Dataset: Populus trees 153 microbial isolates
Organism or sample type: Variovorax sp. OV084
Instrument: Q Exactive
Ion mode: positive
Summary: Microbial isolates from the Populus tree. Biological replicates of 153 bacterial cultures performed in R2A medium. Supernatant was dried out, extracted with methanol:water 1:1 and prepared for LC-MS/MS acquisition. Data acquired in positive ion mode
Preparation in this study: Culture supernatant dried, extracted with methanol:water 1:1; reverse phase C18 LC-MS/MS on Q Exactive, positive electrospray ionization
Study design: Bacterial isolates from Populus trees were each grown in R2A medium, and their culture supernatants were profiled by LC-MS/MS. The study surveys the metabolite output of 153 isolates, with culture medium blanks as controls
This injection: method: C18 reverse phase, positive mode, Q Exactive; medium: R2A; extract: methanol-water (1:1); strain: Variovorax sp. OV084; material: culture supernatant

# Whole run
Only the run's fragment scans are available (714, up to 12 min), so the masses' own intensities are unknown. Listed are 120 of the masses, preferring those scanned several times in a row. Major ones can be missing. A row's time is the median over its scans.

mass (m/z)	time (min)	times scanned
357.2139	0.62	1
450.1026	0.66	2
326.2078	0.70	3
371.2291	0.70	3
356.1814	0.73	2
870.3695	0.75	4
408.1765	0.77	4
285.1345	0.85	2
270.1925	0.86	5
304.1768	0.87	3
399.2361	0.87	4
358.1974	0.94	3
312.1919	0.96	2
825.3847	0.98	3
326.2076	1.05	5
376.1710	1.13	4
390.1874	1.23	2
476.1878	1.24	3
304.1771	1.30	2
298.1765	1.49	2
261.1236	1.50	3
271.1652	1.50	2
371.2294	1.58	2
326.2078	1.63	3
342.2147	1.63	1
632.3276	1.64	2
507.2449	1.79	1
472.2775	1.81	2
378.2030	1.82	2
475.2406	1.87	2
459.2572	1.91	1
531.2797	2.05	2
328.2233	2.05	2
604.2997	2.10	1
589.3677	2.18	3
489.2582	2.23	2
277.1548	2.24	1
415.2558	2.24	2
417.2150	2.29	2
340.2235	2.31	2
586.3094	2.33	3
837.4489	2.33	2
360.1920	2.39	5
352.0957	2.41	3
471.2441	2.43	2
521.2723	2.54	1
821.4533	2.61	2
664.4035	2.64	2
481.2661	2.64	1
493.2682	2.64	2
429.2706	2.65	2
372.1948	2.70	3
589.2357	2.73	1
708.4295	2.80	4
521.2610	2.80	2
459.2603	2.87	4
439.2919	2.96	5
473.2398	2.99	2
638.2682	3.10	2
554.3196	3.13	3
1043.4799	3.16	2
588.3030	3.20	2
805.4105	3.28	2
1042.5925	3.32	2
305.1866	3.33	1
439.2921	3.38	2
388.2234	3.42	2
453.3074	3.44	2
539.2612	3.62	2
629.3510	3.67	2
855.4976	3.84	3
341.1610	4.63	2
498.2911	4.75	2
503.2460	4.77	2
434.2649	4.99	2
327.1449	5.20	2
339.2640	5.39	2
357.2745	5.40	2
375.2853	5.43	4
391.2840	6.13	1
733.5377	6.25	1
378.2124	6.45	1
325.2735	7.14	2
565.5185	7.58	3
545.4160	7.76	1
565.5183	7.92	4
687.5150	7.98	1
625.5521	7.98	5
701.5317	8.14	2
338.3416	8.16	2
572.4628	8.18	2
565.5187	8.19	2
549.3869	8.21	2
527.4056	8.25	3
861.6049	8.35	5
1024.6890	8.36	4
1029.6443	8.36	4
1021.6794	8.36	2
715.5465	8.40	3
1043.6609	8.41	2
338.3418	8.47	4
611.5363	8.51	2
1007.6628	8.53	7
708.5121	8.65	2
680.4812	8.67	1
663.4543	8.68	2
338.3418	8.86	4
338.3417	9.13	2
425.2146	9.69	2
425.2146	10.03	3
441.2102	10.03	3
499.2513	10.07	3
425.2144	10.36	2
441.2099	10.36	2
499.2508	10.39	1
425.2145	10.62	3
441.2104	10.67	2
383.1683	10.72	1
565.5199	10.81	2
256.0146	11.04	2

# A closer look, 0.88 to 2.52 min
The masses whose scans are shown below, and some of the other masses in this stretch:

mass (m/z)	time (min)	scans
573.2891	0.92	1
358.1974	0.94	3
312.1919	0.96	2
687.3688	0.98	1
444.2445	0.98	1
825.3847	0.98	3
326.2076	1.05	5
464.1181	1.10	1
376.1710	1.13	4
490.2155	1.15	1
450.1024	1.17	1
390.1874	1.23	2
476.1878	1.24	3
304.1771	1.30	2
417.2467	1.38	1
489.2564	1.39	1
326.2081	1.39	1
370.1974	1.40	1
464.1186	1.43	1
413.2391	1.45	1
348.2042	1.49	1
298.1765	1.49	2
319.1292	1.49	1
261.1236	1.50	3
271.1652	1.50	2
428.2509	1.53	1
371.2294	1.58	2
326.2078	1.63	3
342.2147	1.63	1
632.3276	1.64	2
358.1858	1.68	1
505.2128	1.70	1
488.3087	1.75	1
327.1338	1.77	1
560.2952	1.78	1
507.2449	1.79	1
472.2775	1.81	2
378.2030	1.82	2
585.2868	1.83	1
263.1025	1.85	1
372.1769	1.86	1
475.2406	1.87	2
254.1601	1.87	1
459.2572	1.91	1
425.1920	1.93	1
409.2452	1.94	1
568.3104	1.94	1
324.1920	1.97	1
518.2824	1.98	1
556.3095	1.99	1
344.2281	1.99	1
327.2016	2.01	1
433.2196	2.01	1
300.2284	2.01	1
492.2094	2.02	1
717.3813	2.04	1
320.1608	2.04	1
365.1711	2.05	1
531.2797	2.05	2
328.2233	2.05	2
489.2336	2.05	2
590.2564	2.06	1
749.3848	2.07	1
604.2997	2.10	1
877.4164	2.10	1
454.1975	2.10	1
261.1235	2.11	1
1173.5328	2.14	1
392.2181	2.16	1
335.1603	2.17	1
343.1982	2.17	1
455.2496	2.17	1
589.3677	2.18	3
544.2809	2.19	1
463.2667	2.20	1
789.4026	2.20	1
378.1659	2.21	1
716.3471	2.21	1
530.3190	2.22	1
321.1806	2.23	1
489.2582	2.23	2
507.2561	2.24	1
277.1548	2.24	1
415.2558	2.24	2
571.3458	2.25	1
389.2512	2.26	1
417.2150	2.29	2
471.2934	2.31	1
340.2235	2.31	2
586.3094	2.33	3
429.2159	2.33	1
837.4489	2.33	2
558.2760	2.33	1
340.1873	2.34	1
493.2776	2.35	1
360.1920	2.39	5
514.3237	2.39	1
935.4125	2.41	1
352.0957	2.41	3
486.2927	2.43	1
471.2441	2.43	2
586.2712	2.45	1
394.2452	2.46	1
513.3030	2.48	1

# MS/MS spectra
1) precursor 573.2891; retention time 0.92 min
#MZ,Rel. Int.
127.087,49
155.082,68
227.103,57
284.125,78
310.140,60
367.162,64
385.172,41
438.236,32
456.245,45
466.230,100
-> By mass alone: 155.082 C7H11N2O2+, 127.087 C6H11N2O+. Candidate ion formulas, none certain: C24H41N6O10+, score 0.32. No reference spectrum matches.

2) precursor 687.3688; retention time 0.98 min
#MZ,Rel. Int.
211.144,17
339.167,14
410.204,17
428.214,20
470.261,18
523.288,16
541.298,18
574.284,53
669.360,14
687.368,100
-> Precursor loses H2O to 669.360. No formula scored well. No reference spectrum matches.

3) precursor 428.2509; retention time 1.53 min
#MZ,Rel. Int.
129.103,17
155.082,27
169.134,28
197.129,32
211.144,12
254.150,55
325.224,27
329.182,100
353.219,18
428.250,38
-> [M+H]+ of C19H33N5O6; a weak lead is CC(C)C(N)C(=O)N1CCCC1C(=O)NCC(=O)NC(C(=O)NCC(=O)O)C(C)C or something close to it. Likely class: Polypeptides.
Peak assignments: m/z 428.250 C19H34N5O6+ precursor | m/z 353.219 C17H29N4O4+ (C2H5NO2 lost) | m/z 329.182 C14H25N4O5+ (C5H9NO lost) | m/z 325.224 C16H29N4O3+ | m/z 254.150 C12H20N3O3+ | m/z 211.144 C11H19N2O2+ | m/z 197.129 C10H17N2O2+ | m/z 169.134 C9H17N2O+ | m/z 155.082 C7H11N2O2+ | m/z 129.103 C6H13N2O+
Ranked candidates for C19H33N5O6 [M+H]+: CC(C)C(N)C(=O)N1CCCC1C(=O)NCC(=O)NC(C(=O)NCC(=O)O)C(C)C, p=0.35 | not listed, p=0.65

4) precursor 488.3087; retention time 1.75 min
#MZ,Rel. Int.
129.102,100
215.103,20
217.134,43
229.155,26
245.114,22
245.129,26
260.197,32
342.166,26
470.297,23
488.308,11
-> Best ion formula, uncertain: C22H42N5O7+.
Peak assignments: m/z 488.308 C22H42N5O7+ precursor | m/z 470.297 C22H40N5O6+ (H2O lost) | m/z 342.166 C15H24N3O6+ | m/z 260.197 C12H26N3O3+ | m/z 245.129 C14H17N2O2+ | m/z 245.114 C10H17N2O5+ | m/z 229.155 C11H21N2O3+ | m/z 217.134 C13H17N2O+ | m/z 215.103 C9H15N2O4+ | m/z 129.102 C6H13N2O+

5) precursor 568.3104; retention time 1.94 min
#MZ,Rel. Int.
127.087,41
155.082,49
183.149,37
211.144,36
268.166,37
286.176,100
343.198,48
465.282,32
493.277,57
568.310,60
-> C25H42N7O8+; most likely C25H41N7O8 as [M+H]+. No structure assigned. Likely class: Polypeptides.
Peak assignments: m/z 568.310 C25H42N7O8+ precursor | m/z 493.277 C23H37N6O6+ (C2H5NO2 lost) | m/z 465.282 C22H37N6O5+ | m/z 343.198 C15H27N4O5+ | m/z 286.176 C13H24N3O4+ | m/z 268.166 C13H22N3O3+ | m/z 211.144 C11H19N2O2+ | m/z 183.149 C10H19N2O+ | m/z 155.082 C7H11N2O2+ | m/z 127.087 C6H11N2O+

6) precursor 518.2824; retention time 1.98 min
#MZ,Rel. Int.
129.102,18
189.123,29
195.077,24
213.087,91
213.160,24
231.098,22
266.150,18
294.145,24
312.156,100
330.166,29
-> C22H40N5O9+; most likely C22H39N5O9 as [M+H]+. No structure assigned. This scan alone may not settle the call.
Peak assignments: m/z 330.166 C14H24N3O6+ | m/z 312.156 C14H22N3O5+ | m/z 294.145 C14H20N3O4+ | m/z 266.150 C13H20N3O3+ | m/z 231.098 C9H15N2O5+ | m/z 213.160 C11H21N2O2+ | m/z 213.087 C9H13N2O4+ | m/z 195.077 C9H11N2O3+ | m/z 189.123 C8H17N2O3+ | m/z 129.102 C6H13N2O+

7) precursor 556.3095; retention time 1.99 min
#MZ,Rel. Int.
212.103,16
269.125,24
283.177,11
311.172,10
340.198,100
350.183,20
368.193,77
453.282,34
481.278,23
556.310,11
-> Precursor loses C2H5NO2 to 481.278. No formula scored well. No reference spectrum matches.

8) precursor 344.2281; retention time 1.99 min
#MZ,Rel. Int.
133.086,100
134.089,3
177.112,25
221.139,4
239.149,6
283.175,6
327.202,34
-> Likely heptaethylene glycol, OCCOCCOCCOCCOCCOCCOCCO (C14H30O8, [M+NH4]+). Likely class: Organooxygen compounds.
Peak assignments: m/z 327.202 C14H31O8+ (NH3 lost) | m/z 283.175 C12H27O7+ (*OCCOCCOCCOCCOCCOCCO) | m/z 239.149 C10H23O6+ (*OCCOCCOCCOCCOCCO) | m/z 177.112 C8H17O4+ (*CCOCCOCCOCCO) | m/z 133.086 C6H13O3+ (*CCOCCOCCO)
Ranked candidates for C14H30O8 [M+NH4]+: heptaethylene glycol, OCCOCCOCCOCCOCCOCCOCCO, p=0.80 | not listed, p=0.20

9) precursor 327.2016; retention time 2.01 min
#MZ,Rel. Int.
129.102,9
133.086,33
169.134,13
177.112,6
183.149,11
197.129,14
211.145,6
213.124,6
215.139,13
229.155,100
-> Appears at about the same time as scan 8, and together they fit one molecule, C14H30O8, as [M+NH4]+ there and [M+H]+ here. That would make the ion C14H31O8+.

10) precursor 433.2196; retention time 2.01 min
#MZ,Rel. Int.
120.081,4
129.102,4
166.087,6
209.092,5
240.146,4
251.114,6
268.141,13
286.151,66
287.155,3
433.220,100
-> C20H29N6O5+; most likely C20H28N6O5 as [M+H]+. No structure assigned. Likely class: Polypeptides.
Peak assignments: m/z 433.220 C20H29N6O5+ precursor | m/z 286.151 C11H20N5O4+ | m/z 268.141 C11H18N5O3+ | m/z 251.114 C11H15N4O3+ | m/z 240.146 C10H18N5O2+ | m/z 209.092 C10H13N2O3+ | m/z 166.087 C9H12NO2+ | m/z 129.102 C6H13N2O+ | m/z 120.081 C8H10N+

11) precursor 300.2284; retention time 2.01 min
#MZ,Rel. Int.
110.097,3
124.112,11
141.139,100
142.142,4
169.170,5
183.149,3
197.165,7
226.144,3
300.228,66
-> C15H30N3O3+; most likely C15H29N3O3 as [M+H]+. No structure assigned. Likely class: Carboxylic acids and derivatives.
Peak assignments: m/z 300.228 C15H30N3O3+ precursor | m/z 197.165 C11H21N2O+ | m/z 169.170 C10H21N2+ | m/z 141.139 C8H17N2+ | m/z 124.112 C8H14N+

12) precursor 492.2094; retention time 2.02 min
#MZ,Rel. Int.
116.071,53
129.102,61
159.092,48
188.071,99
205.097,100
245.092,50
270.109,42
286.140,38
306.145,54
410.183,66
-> Best ion formula, uncertain: C22H30N5O8+.
Peak assignments: m/z 306.145 C15H20N3O4+ | m/z 286.140 C12H20N3O5+ | m/z 270.109 C11H16N3O5+ | m/z 245.092 C13H13N2O3+ | m/z 205.097 C11H13N2O2+ | m/z 188.071 C11H10NO2+ | m/z 159.092 C10H11N2+ | m/z 129.102 C6H13N2O+ | m/z 116.071 C5H10NO2+

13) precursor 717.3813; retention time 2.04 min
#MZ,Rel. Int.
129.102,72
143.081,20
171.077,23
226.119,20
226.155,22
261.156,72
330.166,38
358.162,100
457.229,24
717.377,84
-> C30H53N8O12+; most likely C30H52N8O12 as [M+H]+. No structure assigned.
Peak assignments: m/z 717.377 C30H53N8O12+ precursor | m/z 226.155 C11H20N3O2+ | m/z 226.119 C10H16N3O3+ | m/z 171.077 C7H11N2O3+ | m/z 143.081 C6H11N2O2+ | m/z 129.102 C6H13N2O+

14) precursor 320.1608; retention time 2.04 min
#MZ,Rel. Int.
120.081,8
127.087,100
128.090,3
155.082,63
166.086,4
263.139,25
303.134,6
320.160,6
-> [M+H]+ of C16H21N3O4; probably Gly-Pro-Phe, NCC(=O)N1CCCC1C(=O)NC(Cc1ccccc1)C(=O)O or a near isomer. Likely class: Polypeptides.
Peak assignments: m/z 320.160 C16H22N3O4+ precursor | m/z 303.134 C16H19N2O4+ (NH3 lost) | m/z 263.139 C14H19N2O3+ (C2H3NO lost) | m/z 166.086 C9H12NO2+ | m/z 155.082 C7H11N2O2+ | m/z 127.087 C6H11N2O+ | m/z 120.081 C8H10N+

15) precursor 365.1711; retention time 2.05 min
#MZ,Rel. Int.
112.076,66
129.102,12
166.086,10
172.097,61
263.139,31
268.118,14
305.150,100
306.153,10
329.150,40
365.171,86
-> Best ion formula, uncertain: C18H25N2O6+. This scan alone may not settle the call.
Peak assignments: m/z 365.171 C18H25N2O6+ precursor | m/z 329.150 C18H21N2O4+ (2 H2O lost) | m/z 305.150 C16H21N2O4+ (C2H4O2 lost) | m/z 268.118 C13H18NO5+ (C5H7NO lost) | m/z 263.139 C14H19N2O3+ | m/z 172.097 C8H14NO3+ | m/z 166.086 C9H12NO2+ | m/z 129.102 C6H13N2O+ | m/z 112.076 C6H10NO+

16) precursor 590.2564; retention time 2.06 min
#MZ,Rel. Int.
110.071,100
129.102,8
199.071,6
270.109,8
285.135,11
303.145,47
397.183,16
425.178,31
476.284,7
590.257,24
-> C26H36N7O9+; most likely C26H35N7O9 as [M+H]+. No structure assigned. Likely class: Polypeptides.
Peak assignments: m/z 590.257 C26H36N7O9+ precursor | m/z 425.178 C17H25N6O7+ | m/z 397.183 C16H25N6O6+ | m/z 303.145 C15H19N4O3+ | m/z 270.109 C11H16N3O5+ | m/z 199.071 C8H11N2O4+ | m/z 129.102 C6H13N2O+ | m/z 110.071 C5H8N3+
Ranked candidates for C26H35N7O9 [M+H]+: CC(NC(=O)C(CO)NC(=O)C(N)CCC(=O)O)C(=O)NC(Cc1cnc[nH]1)C(=O)NC(Cc1ccccc1)C(=O)O (in silico), p=0.21 | not listed, p=0.79

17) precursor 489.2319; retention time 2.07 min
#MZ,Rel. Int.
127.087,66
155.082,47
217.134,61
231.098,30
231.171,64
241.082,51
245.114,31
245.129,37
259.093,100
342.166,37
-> By mass alone: 155.082 C7H11N2O2+, 127.087 C6H11N2O+. No formula scored well. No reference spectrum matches.

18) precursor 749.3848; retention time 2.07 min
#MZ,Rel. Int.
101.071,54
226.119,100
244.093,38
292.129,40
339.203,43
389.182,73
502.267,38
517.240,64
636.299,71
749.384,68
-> By mass alone: 101.071 C4H9N2O+. No formula scored well. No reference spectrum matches.

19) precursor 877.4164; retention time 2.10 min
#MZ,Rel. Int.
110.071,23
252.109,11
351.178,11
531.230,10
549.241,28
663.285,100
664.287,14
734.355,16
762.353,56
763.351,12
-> Best ion formula, uncertain: C37H57N12O13+.
Peak assignments: m/z 734.355 C28H50N10O13+• | m/z 663.285 C27H39N10O10+ | m/z 252.109 C10H14N5O3+ | m/z 110.071 C5H8N3+

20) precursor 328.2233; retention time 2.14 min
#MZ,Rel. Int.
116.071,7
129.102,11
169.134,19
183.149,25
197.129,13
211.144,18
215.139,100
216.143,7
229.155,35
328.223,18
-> C16H30N3O4+; most likely C16H29N3O4 as [M+H]+. No structure assigned.
Peak assignments: m/z 328.223 C16H30N3O4+ precursor | m/z 229.155 C11H21N2O3+ (C5H9NO lost) | m/z 215.139 C10H19N2O3+ | m/z 211.144 C11H19N2O2+ | m/z 197.129 C10H17N2O2+ | m/z 183.149 C10H19N2O+ | m/z 169.134 C9H17N2O+ | m/z 129.102 C6H13N2O+ | m/z 116.071 C5H10NO2+
Ranked candidates for C16H29N3O4 [M+H]+: Ile-Pro-Val, CCC(C)C(N)C(=O)N1CCCC1C(=O)NC(C(=O)O)C(C)C, p=0.28 | Leu-Pro-Val, CC(C)CC(N)C(=O)N1CCCC1C(=O)NC(C(=O)O)C(C)C, p=0.14 | Diprotin B, CC(C)CC(NC(=O)C1CCCN1C(=O)C(N)C(C)C)C(=O)O, p=0.08 | CCC(C)C(NC(=O)C1CCCN1C(=O)C(N)C(C)C)C(=O)O, p=0.06 | not listed, p=0.44

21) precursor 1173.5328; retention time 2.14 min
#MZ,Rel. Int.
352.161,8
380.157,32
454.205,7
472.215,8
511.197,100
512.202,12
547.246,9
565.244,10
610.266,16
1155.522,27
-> Precursor loses H2O to 1155.522. No formula scored well. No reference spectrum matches.

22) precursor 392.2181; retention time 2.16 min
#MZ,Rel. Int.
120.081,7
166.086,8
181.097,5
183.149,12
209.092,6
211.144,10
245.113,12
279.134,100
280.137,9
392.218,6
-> [M+H]+ of C20H29N3O5; a weak lead is Ile-Pro-Tyr, CCC(C)C(N)C(=O)N1CCCC1C(=O)NC(Cc1ccc(O)cc1)C(=O)O or something close to it. Likely class: Carboxylic acids and derivatives.
Peak assignments: m/z 392.218 C20H30N3O5+ precursor | m/z 279.134 C14H19N2O4+ | m/z 245.113 C10H17N2O5+ | m/z 211.144 C11H19N2O2+ | m/z 209.092 C10H13N2O3+ | m/z 183.149 C10H19N2O+ | m/z 181.097 C9H13N2O2+ | m/z 166.086 C9H12NO2+ | m/z 120.081 C8H10N+
Ranked candidates for C20H29N3O5 [M+H]+: Ile-Pro-Tyr, CCC(C)C(N)C(=O)N1CCCC1C(=O)NC(Cc1ccc(O)cc1)C(=O)O, p=0.16 | Leu-Pro-Tyr, CC(C)CC(N)C(=O)N1CCCC1C(=O)NC(Cc1ccc(O)cc1)C(=O)O, p=0.11 | not listed, p=0.73

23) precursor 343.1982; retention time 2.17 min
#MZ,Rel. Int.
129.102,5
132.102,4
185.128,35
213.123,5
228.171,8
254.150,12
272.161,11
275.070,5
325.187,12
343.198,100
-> Best ion formula, uncertain: C15H27N4O5+. This scan alone may not settle the call.
Peak assignments: m/z 343.198 C15H27N4O5+ precursor | m/z 325.187 C15H25N4O4+ (H2O lost) | m/z 272.161 C12H22N3O4+ (C3H5NO lost) | m/z 254.150 C12H20N3O3+ (C3H7NO2 lost) | m/z 228.171 C11H22N3O2+ | m/z 213.123 C10H17N2O3+ | m/z 185.128 C9H17N2O2+ | m/z 132.102 C6H14NO2+ | m/z 129.102 C6H13N2O+

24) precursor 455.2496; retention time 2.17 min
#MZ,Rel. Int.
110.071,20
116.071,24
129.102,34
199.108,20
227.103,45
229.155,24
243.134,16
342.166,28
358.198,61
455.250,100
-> C21H35N4O7+; most likely C21H34N4O7 as [M+H]+. No structure assigned. Likely class: Polypeptides.
Peak assignments: m/z 455.250 C21H35N4O7+ precursor | m/z 358.198 C16H28N3O6+ (C5H7NO lost) | m/z 342.166 C15H24N3O6+ | m/z 243.134 C11H19N2O4+ | m/z 229.155 C11H21N2O3+ | m/z 227.103 C10H15N2O4+ | m/z 199.108 C9H15N2O3+ | m/z 129.102 C6H13N2O+ | m/z 116.071 C5H10NO2+ | m/z 110.071 C5H8N3+

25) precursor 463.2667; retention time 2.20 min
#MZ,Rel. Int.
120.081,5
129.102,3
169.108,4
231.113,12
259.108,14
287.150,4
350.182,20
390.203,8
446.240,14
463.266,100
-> C22H35N6O5+; most likely C22H34N6O5 as [M+H]+. No structure assigned.
Peak assignments: m/z 463.266 C22H35N6O5+ precursor | m/z 446.240 C22H32N5O5+ (NH3 lost) | m/z 390.203 C20H28N3O5+ (C2H7N3 lost) | m/z 350.182 C16H24N5O4+ | m/z 287.150 C15H19N4O2+ | m/z 259.108 C14H15N2O3+ | m/z 231.113 C13H15N2O2+ | m/z 169.108 C7H13N4O+ | m/z 129.102 C6H13N2O+ | m/z 120.081 C8H10N+

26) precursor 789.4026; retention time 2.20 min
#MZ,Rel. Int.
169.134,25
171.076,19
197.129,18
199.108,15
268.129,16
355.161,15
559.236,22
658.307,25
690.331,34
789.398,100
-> Best ion formula, uncertain: C33H57N8O14+.
Peak assignments: m/z 789.398 C33H57N8O14+ precursor | m/z 690.331 C28H48N7O13+ (C5H9NO lost) | m/z 559.236 C22H35N6O11+ | m/z 268.129 C12H18N3O4+ | m/z 199.108 C9H15N2O3+ | m/z 197.129 C10H17N2O2+ | m/z 171.076 C7H11N2O3+ | m/z 169.134 C9H17N2O+

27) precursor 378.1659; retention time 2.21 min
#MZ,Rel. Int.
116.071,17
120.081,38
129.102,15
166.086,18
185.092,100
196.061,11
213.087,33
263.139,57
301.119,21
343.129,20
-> [M+H]+ of C18H23N3O6; a weak lead is Asp-Pro-Phe, NC(CC(=O)O)C(=O)N1CCCC1C(=O)NC(Cc1ccccc1)C(=O)O or something close to it. Likely class: Polypeptides.
Peak assignments: m/z 343.129 C18H19N2O5+ (H2O + NH3 lost) | m/z 301.119 C16H17N2O4+ (C2H7NO2 lost) | m/z 263.139 C14H19N2O3+ | m/z 213.087 C9H13N2O4+ | m/z 196.061 C9H10NO4+ | m/z 185.092 C8H13N2O3+ | m/z 166.086 C9H12NO2+ | m/z 129.102 C6H13N2O+ | m/z 120.081 C8H10N+ | m/z 116.071 C5H10NO2+

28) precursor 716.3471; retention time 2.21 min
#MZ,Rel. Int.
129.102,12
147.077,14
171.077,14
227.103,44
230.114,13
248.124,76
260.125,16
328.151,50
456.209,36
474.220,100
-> Best ion formula, uncertain: C30H50N7O13+.
Peak assignments: m/z 328.151 C14H22N3O6+ | m/z 248.124 C9H18N3O5+ | m/z 230.114 C9H16N3O4+ | m/z 227.103 C10H15N2O4+ | m/z 171.077 C7H11N2O3+ | m/z 147.077 C5H11N2O3+ | m/z 129.102 C6H13N2O+

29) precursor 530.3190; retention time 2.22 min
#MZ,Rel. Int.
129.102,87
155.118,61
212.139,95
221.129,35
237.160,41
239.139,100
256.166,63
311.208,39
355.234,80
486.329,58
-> Precursor loses CO2 to 486.329. By mass alone: 155.118 C8H15N2O+, 129.102 C6H13N2O+. Candidate ion formulas, none certain: C24H44N5O8+, score 0.17. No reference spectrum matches.

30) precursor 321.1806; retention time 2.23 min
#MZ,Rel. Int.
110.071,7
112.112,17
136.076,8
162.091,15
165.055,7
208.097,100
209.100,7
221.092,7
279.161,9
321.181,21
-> Best ion formula, uncertain: C17H25N2O4+.
Peak assignments: m/z 321.181 C17H25N2O4+ precursor | m/z 221.092 C11H13N2O3+ | m/z 208.097 C11H14NO3+ | m/z 165.055 C9H9O3+ | m/z 162.091 C10H12NO+ | m/z 136.076 C8H10NO+ | m/z 112.112 C7H14N+

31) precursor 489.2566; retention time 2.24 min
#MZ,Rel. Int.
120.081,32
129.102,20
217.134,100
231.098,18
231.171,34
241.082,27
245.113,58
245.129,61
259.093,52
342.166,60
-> Best ion formula, uncertain: C21H37N4O9+. This scan alone may not settle the call.
Peak assignments: m/z 342.166 C15H24N3O6+ | m/z 259.093 C10H15N2O6+ | m/z 245.129 C14H17N2O2+ | m/z 245.113 C10H17N2O5+ | m/z 241.082 C10H13N2O5+ | m/z 231.171 C11H23N2O3+ | m/z 231.098 C9H15N2O5+ | m/z 217.134 C13H17N2O+ | m/z 129.102 C6H13N2O+ | m/z 120.081 C8H10N+

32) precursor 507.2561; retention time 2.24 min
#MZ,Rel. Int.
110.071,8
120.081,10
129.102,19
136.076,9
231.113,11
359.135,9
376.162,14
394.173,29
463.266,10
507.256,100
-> Precursor loses CO2 to 463.266. By mass alone: 136.076 C8H10NO+, 129.102 C6H13N2O+, 120.081 C8H10N+, 110.071 C5H8N3+. Commonly read as 136.076 (tyrosine immonium), 120.081 (phenylalanine immonium), 110.071 (histidine immonium), though other structures fit. Candidate ion formulas, none certain: C23H35N6O7+, score 0.22. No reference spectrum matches.

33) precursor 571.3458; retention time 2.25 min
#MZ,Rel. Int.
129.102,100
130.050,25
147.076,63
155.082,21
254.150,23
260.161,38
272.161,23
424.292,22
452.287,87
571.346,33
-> C26H47N6O8+; most likely C26H46N6O8 as [M+H]+. No structure assigned. Likely class: Macrolactams. This scan alone may not settle the call.
Peak assignments: m/z 571.346 C26H47N6O8+ precursor | m/z 452.287 C22H38N5O5+ | m/z 272.161 C12H22N3O4+ | m/z 260.161 C11H22N3O4+ | m/z 254.150 C12H20N3O3+ | m/z 155.082 C7H11N2O2+ | m/z 147.076 C5H11N2O3+ | m/z 130.050 C5H8NO3+ | m/z 129.102 C6H13N2O+

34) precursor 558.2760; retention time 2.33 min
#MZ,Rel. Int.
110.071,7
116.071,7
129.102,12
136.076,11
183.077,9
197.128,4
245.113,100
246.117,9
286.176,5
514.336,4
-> By mass alone: 136.076 C8H10NO+, 129.102 C6H13N2O+, 116.071 C5H10NO2+, 110.071 C5H8N3+. No formula scored well. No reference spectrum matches.

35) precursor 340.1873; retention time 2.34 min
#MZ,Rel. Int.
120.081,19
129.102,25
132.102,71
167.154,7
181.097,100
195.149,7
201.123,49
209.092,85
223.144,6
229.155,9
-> Ion formula C16H26N3O5+; adduct and structure open. Possibly formed in the source.
Peak assignments: m/z 229.155 C11H21N2O3+ | m/z 223.144 C12H19N2O2+ | m/z 209.092 C10H13N2O3+ | m/z 201.123 C9H17N2O3+ | m/z 195.149 C11H19N2O+ | m/z 181.097 C9H13N2O2+ | m/z 167.154 C10H19N2+ | m/z 132.102 C6H14NO2+ | m/z 129.102 C6H13N2O+ | m/z 120.081 C8H10N+

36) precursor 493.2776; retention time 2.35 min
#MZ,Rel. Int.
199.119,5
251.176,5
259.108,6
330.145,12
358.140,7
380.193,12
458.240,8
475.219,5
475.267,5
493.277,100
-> C23H37N6O6+; most likely C23H36N6O6 as [M+H]+. No structure assigned.
Peak assignments: m/z 493.277 C23H37N6O6+ precursor | m/z 475.267 C23H35N6O5+ (H2O lost) | m/z 458.240 C23H32N5O5+ (H2O + NH3 lost) | m/z 380.193 C17H26N5O5+ | m/z 330.145 C17H20N3O4+ | m/z 259.108 C14H15N2O3+ | m/z 251.176 C14H23N2O2+ | m/z 199.119 C8H15N4O2+

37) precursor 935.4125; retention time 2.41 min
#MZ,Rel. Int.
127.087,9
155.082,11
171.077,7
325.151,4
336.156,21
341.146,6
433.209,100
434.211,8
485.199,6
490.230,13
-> By mass alone: 171.077 C7H11N2O3+, 155.082 C7H11N2O2+, 127.087 C6H11N2O+. No formula scored well. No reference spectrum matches.

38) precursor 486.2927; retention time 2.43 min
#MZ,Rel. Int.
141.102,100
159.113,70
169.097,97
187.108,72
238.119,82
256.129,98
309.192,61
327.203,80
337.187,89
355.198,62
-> C22H40N5O7+; most likely C22H39N5O7 as [M+H]+. No structure assigned. Likely class: Polypeptides.
Peak assignments: m/z 355.198 C16H27N4O5+ | m/z 337.187 C16H25N4O4+ | m/z 327.203 C15H27N4O4+ | m/z 256.129 C11H18N3O4+ | m/z 238.119 C11H16N3O3+ | m/z 187.108 C8H15N2O3+ | m/z 169.097 C8H13N2O2+ | m/z 159.113 C7H15N2O2+ | m/z 141.102 C7H13N2O+

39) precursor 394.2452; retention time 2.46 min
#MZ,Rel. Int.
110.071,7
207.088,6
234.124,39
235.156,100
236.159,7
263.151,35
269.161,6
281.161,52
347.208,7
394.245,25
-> C19H32N5O4+ fits the precursor's mass; [M+H]+ of C19H31N5O4. Structure not assigned.
Peak assignments: m/z 394.245 C19H32N5O4+ precursor | m/z 347.208 C18H27N4O3+ (CH5NO lost) | m/z 281.161 C13H21N4O3+ | m/z 269.161 C12H21N4O3+ | m/z 263.151 C13H19N4O2+ | m/z 235.156 C12H19N4O+ | m/z 234.124 C12H16N3O2+ | m/z 207.088 C9H11N4O2+ | m/z 110.071 C5H8N3+

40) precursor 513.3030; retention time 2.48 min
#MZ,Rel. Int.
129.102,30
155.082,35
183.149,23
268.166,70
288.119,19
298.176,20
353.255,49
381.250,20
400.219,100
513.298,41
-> C23H41N6O7+; most likely C23H40N6O7 as [M+H]+. No structure assigned. Likely class: Polypeptides.
Peak assignments: m/z 513.298 C23H41N6O7+ precursor | m/z 400.219 C17H30N5O6+ | m/z 381.250 C19H33N4O4+ | m/z 298.176 C14H24N3O4+ | m/z 288.119 C11H18N3O6+ | m/z 268.166 C13H22N3O3+ | m/z 183.149 C10H19N2O+ | m/z 155.082 C7H11N2O2+ | m/z 129.102 C6H13N2O+

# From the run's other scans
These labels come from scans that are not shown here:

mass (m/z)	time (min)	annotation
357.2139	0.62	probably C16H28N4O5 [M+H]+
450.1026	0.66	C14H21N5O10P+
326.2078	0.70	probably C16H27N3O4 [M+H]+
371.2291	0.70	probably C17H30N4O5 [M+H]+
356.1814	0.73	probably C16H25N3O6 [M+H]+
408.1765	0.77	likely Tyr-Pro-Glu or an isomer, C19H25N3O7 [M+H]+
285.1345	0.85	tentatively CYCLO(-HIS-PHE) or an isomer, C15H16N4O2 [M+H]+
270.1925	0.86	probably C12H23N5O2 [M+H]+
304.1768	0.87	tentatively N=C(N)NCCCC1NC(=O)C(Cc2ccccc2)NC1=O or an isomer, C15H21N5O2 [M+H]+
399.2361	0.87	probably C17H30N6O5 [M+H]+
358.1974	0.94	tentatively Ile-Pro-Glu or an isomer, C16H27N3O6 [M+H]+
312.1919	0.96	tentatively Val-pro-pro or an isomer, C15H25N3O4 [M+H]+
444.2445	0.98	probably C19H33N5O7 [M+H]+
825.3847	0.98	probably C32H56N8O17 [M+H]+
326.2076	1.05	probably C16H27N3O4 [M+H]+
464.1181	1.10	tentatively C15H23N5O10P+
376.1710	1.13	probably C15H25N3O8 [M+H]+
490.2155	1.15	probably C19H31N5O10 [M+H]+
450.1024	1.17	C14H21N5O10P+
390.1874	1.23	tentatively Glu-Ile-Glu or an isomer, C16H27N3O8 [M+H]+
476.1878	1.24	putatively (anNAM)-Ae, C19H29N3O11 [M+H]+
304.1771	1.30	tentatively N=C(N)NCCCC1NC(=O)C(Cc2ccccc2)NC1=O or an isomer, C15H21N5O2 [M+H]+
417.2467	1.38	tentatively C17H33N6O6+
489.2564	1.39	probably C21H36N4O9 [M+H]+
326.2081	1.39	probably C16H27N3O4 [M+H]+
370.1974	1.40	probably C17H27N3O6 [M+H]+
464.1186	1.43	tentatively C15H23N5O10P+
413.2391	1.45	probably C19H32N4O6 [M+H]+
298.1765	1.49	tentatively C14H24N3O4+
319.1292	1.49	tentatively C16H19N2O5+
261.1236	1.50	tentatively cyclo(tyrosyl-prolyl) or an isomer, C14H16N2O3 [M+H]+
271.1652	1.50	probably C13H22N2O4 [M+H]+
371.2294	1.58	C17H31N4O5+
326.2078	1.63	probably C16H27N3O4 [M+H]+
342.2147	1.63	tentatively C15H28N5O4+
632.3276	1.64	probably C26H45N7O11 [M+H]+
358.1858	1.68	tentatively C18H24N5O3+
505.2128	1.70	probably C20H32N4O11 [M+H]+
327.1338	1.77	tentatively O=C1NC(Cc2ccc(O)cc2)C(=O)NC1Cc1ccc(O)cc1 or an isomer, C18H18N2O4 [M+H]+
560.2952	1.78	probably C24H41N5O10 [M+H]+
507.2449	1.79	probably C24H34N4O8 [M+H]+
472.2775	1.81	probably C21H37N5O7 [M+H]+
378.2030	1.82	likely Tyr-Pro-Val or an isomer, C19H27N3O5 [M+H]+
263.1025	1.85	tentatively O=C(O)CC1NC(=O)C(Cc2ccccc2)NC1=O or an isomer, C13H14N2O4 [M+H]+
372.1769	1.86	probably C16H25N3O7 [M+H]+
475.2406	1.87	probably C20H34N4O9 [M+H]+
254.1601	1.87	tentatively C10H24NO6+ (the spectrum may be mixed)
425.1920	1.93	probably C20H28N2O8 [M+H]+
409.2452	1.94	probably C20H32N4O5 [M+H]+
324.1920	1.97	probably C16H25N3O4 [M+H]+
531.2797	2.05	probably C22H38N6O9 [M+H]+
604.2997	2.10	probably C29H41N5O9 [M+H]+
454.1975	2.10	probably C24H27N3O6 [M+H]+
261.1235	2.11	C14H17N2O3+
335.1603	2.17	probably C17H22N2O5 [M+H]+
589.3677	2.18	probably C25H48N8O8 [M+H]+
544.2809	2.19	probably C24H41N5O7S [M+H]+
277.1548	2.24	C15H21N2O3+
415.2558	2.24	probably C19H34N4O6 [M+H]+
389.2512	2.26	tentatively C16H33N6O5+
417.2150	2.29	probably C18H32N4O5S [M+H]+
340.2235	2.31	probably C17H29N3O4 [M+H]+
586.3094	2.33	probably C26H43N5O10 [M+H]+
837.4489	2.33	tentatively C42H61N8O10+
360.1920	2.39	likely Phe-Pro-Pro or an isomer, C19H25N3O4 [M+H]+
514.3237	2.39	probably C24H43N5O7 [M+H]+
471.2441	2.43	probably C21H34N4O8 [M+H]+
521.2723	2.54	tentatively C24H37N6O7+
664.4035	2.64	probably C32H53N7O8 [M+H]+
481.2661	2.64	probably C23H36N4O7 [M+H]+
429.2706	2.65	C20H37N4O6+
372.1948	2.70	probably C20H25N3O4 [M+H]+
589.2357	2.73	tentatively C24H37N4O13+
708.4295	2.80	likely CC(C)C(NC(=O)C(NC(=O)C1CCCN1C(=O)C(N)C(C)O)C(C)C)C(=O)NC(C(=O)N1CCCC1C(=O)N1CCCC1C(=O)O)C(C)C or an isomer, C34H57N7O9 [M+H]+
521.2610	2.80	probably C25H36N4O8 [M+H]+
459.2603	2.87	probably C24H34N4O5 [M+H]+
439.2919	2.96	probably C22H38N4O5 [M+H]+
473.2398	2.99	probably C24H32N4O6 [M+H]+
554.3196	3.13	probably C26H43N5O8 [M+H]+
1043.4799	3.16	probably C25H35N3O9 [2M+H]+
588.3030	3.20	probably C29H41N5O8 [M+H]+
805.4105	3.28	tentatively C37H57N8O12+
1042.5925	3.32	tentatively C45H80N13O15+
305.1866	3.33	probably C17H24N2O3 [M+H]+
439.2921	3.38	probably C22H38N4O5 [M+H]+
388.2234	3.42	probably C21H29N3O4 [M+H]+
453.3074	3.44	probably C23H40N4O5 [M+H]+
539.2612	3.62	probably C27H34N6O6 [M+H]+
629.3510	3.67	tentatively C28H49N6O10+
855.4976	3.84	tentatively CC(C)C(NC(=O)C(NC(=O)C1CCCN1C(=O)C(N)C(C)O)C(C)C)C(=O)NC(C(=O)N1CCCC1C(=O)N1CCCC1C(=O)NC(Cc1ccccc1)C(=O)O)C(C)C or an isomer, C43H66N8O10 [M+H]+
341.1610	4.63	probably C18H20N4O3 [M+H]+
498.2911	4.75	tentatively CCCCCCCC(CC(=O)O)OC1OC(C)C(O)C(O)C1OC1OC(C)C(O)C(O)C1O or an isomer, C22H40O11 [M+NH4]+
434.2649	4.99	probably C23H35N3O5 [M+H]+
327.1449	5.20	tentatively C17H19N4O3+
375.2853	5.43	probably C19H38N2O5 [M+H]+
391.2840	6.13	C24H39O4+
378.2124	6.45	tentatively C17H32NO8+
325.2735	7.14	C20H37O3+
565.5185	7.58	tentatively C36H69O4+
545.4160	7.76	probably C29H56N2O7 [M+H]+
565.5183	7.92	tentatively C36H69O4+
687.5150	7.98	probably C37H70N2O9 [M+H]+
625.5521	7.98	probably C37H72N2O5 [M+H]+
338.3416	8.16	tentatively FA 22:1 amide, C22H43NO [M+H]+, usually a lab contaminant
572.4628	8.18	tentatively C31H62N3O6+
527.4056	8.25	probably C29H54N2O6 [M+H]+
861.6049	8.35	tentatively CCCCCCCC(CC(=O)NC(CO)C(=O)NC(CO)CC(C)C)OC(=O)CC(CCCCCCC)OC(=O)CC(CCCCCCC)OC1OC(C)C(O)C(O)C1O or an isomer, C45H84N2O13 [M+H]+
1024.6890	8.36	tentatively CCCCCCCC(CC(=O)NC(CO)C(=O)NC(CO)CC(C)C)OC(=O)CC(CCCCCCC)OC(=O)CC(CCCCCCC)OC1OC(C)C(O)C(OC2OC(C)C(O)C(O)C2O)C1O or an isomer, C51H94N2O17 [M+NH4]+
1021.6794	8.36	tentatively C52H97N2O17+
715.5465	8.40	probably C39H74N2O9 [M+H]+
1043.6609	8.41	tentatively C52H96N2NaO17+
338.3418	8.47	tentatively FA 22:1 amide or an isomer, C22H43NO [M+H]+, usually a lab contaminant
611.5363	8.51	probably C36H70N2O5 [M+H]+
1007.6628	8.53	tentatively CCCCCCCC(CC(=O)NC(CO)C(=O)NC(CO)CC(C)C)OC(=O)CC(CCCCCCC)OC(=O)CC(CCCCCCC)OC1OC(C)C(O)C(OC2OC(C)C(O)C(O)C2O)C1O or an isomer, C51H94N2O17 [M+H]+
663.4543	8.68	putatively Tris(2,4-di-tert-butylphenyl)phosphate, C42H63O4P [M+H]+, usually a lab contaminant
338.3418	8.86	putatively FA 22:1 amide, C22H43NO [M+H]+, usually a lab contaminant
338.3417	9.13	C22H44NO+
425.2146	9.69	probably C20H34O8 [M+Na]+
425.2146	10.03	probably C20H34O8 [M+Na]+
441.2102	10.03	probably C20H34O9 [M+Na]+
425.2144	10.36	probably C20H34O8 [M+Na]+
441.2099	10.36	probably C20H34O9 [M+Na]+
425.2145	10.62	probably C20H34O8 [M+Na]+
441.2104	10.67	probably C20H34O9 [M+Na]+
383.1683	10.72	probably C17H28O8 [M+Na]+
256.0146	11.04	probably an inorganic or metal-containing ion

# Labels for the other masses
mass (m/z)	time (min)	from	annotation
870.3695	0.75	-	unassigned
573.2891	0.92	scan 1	unassigned
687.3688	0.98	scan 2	unassigned
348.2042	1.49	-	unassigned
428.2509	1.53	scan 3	tentatively CC(C)C(N)C(=O)N1CCCC1C(=O)NCC(=O)NC(C(=O)NCC(=O)O)C(C)C or an isomer, C19H33N5O6 [M+H]+
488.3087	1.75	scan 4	tentatively C22H42N5O7+
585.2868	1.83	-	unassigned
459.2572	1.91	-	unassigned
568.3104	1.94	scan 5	probably C25H41N7O8 [M+H]+
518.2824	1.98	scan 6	probably C22H39N5O9 [M+H]+
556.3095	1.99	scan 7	unassigned
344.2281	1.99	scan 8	likely heptaethylene glycol, C14H30O8 [M+NH4]+, usually a lab contaminant
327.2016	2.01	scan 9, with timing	probably [M+H]+ of the molecule that gives 344.2281 (likely heptaethylene glycol), usually a lab contaminant
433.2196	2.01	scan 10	probably C20H28N6O5 [M+H]+
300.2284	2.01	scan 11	probably C15H29N3O3 [M+H]+
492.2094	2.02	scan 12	tentatively C22H30N5O8+
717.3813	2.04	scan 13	probably C30H52N8O12 [M+H]+
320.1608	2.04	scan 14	likely Gly-Pro-Phe or an isomer, C16H21N3O4 [M+H]+
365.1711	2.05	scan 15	tentatively C18H25N2O6+
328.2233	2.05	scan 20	probably C16H29N3O4 [M+H]+
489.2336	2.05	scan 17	unassigned
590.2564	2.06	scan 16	probably C26H35N7O9 [M+H]+
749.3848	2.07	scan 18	unassigned
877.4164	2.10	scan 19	tentatively C37H57N12O13+
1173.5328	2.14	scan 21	unassigned
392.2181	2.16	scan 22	tentatively Ile-Pro-Tyr or an isomer, C20H29N3O5 [M+H]+
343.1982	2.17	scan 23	tentatively C15H27N4O5+
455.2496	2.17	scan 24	probably C21H34N4O7 [M+H]+
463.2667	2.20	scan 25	probably C22H34N6O5 [M+H]+
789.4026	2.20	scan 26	tentatively C33H57N8O14+
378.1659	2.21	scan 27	tentatively Asp-Pro-Phe or an isomer, C18H23N3O6 [M+H]+
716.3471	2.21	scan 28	tentatively C30H50N7O13+
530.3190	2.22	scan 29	unassigned
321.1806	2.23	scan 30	tentatively C17H25N2O4+
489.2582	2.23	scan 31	tentatively C21H37N4O9+
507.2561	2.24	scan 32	unassigned
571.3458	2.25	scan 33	probably C26H46N6O8 [M+H]+
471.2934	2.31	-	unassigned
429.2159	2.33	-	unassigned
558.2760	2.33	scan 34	unassigned
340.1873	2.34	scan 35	C16H26N3O5+
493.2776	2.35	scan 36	probably C23H36N6O6 [M+H]+
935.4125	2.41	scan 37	unassigned
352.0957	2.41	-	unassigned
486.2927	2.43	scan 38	probably C22H39N5O7 [M+H]+
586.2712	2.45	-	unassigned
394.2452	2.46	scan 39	probably C19H31N5O4 [M+H]+
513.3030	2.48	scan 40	probably C23H40N6O7 [M+H]+
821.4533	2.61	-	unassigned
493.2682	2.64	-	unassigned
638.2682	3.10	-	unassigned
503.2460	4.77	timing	probably [M+Na]+ of the molecule that gives 498.2911 (C22H40O11)
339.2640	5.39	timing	probably [M+H-2H2O]+ of the molecule that gives 375.2853 (C19H38N2O5)
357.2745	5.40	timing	probably [M+H-H2O]+ of the molecule that gives 375.2853 (C19H38N2O5)
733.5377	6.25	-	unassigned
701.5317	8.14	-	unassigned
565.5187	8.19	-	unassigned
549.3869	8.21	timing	probably [M+Na]+ of the molecule that gives 527.4056 (C29H54N2O6)
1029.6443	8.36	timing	probably [M+Na]+ of the molecule that gives 1024.6890 (C51H94N2O17)
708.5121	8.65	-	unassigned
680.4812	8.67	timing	probably [M+NH4]+ of the molecule that gives 663.4543 (putatively Tris(2,4-di-tert-butylphenyl)phosphate), usually a lab contaminant
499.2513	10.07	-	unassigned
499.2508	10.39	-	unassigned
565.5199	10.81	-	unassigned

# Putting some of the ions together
- At 1.99 min, 2 masses probably come from one molecule, likely heptaethylene glycol (C14H30O8), usually a lab contaminant: 344.2281 [M+NH4]+ and 327.2016 [M+H]+.
- At 4.75 min, 2 masses probably come from one molecule, tentatively CCCCCCCC(CC(=O)O)OC1OC(C)C(O)C(O)C1OC1OC(C)C(O)C(O)C1O or an isomer (C22H40O11): 498.2911 [M+NH4]+ and 503.2460 [M+Na]+.
- At 5.43 min, 3 masses probably come from one molecule, C19H38N2O5: 375.2853 [M+H]+, 357.2745 [M+H-H2O]+ and 339.2640 [M+H-2H2O]+.
- At 8.25 min, 2 masses probably come from one molecule, C29H54N2O6: 527.4056 [M+H]+ and 549.3869 [M+Na]+.
- At 8.36 min, 2 masses probably come from one molecule, tentatively CCCCCCCC(CC(=O)NC(CO)C(=O)NC(CO)CC(C)C)OC(=O)CC(CCCCCCC)OC(=O)CC(CCCCCCC)OC1OC(C)C(O)C(OC2OC(C)C(O)C(O)C2O)C1O or an isomer (C51H94N2O17): 1024.6890 [M+NH4]+ and 1029.6443 [M+Na]+.
- At 8.68 min, 2 masses probably come from one molecule, putatively Tris(2,4-di-tert-butylphenyl)phosphate (C42H63O4P), usually a lab contaminant: 663.4543 [M+H]+ and 680.4812 [M+NH4]+.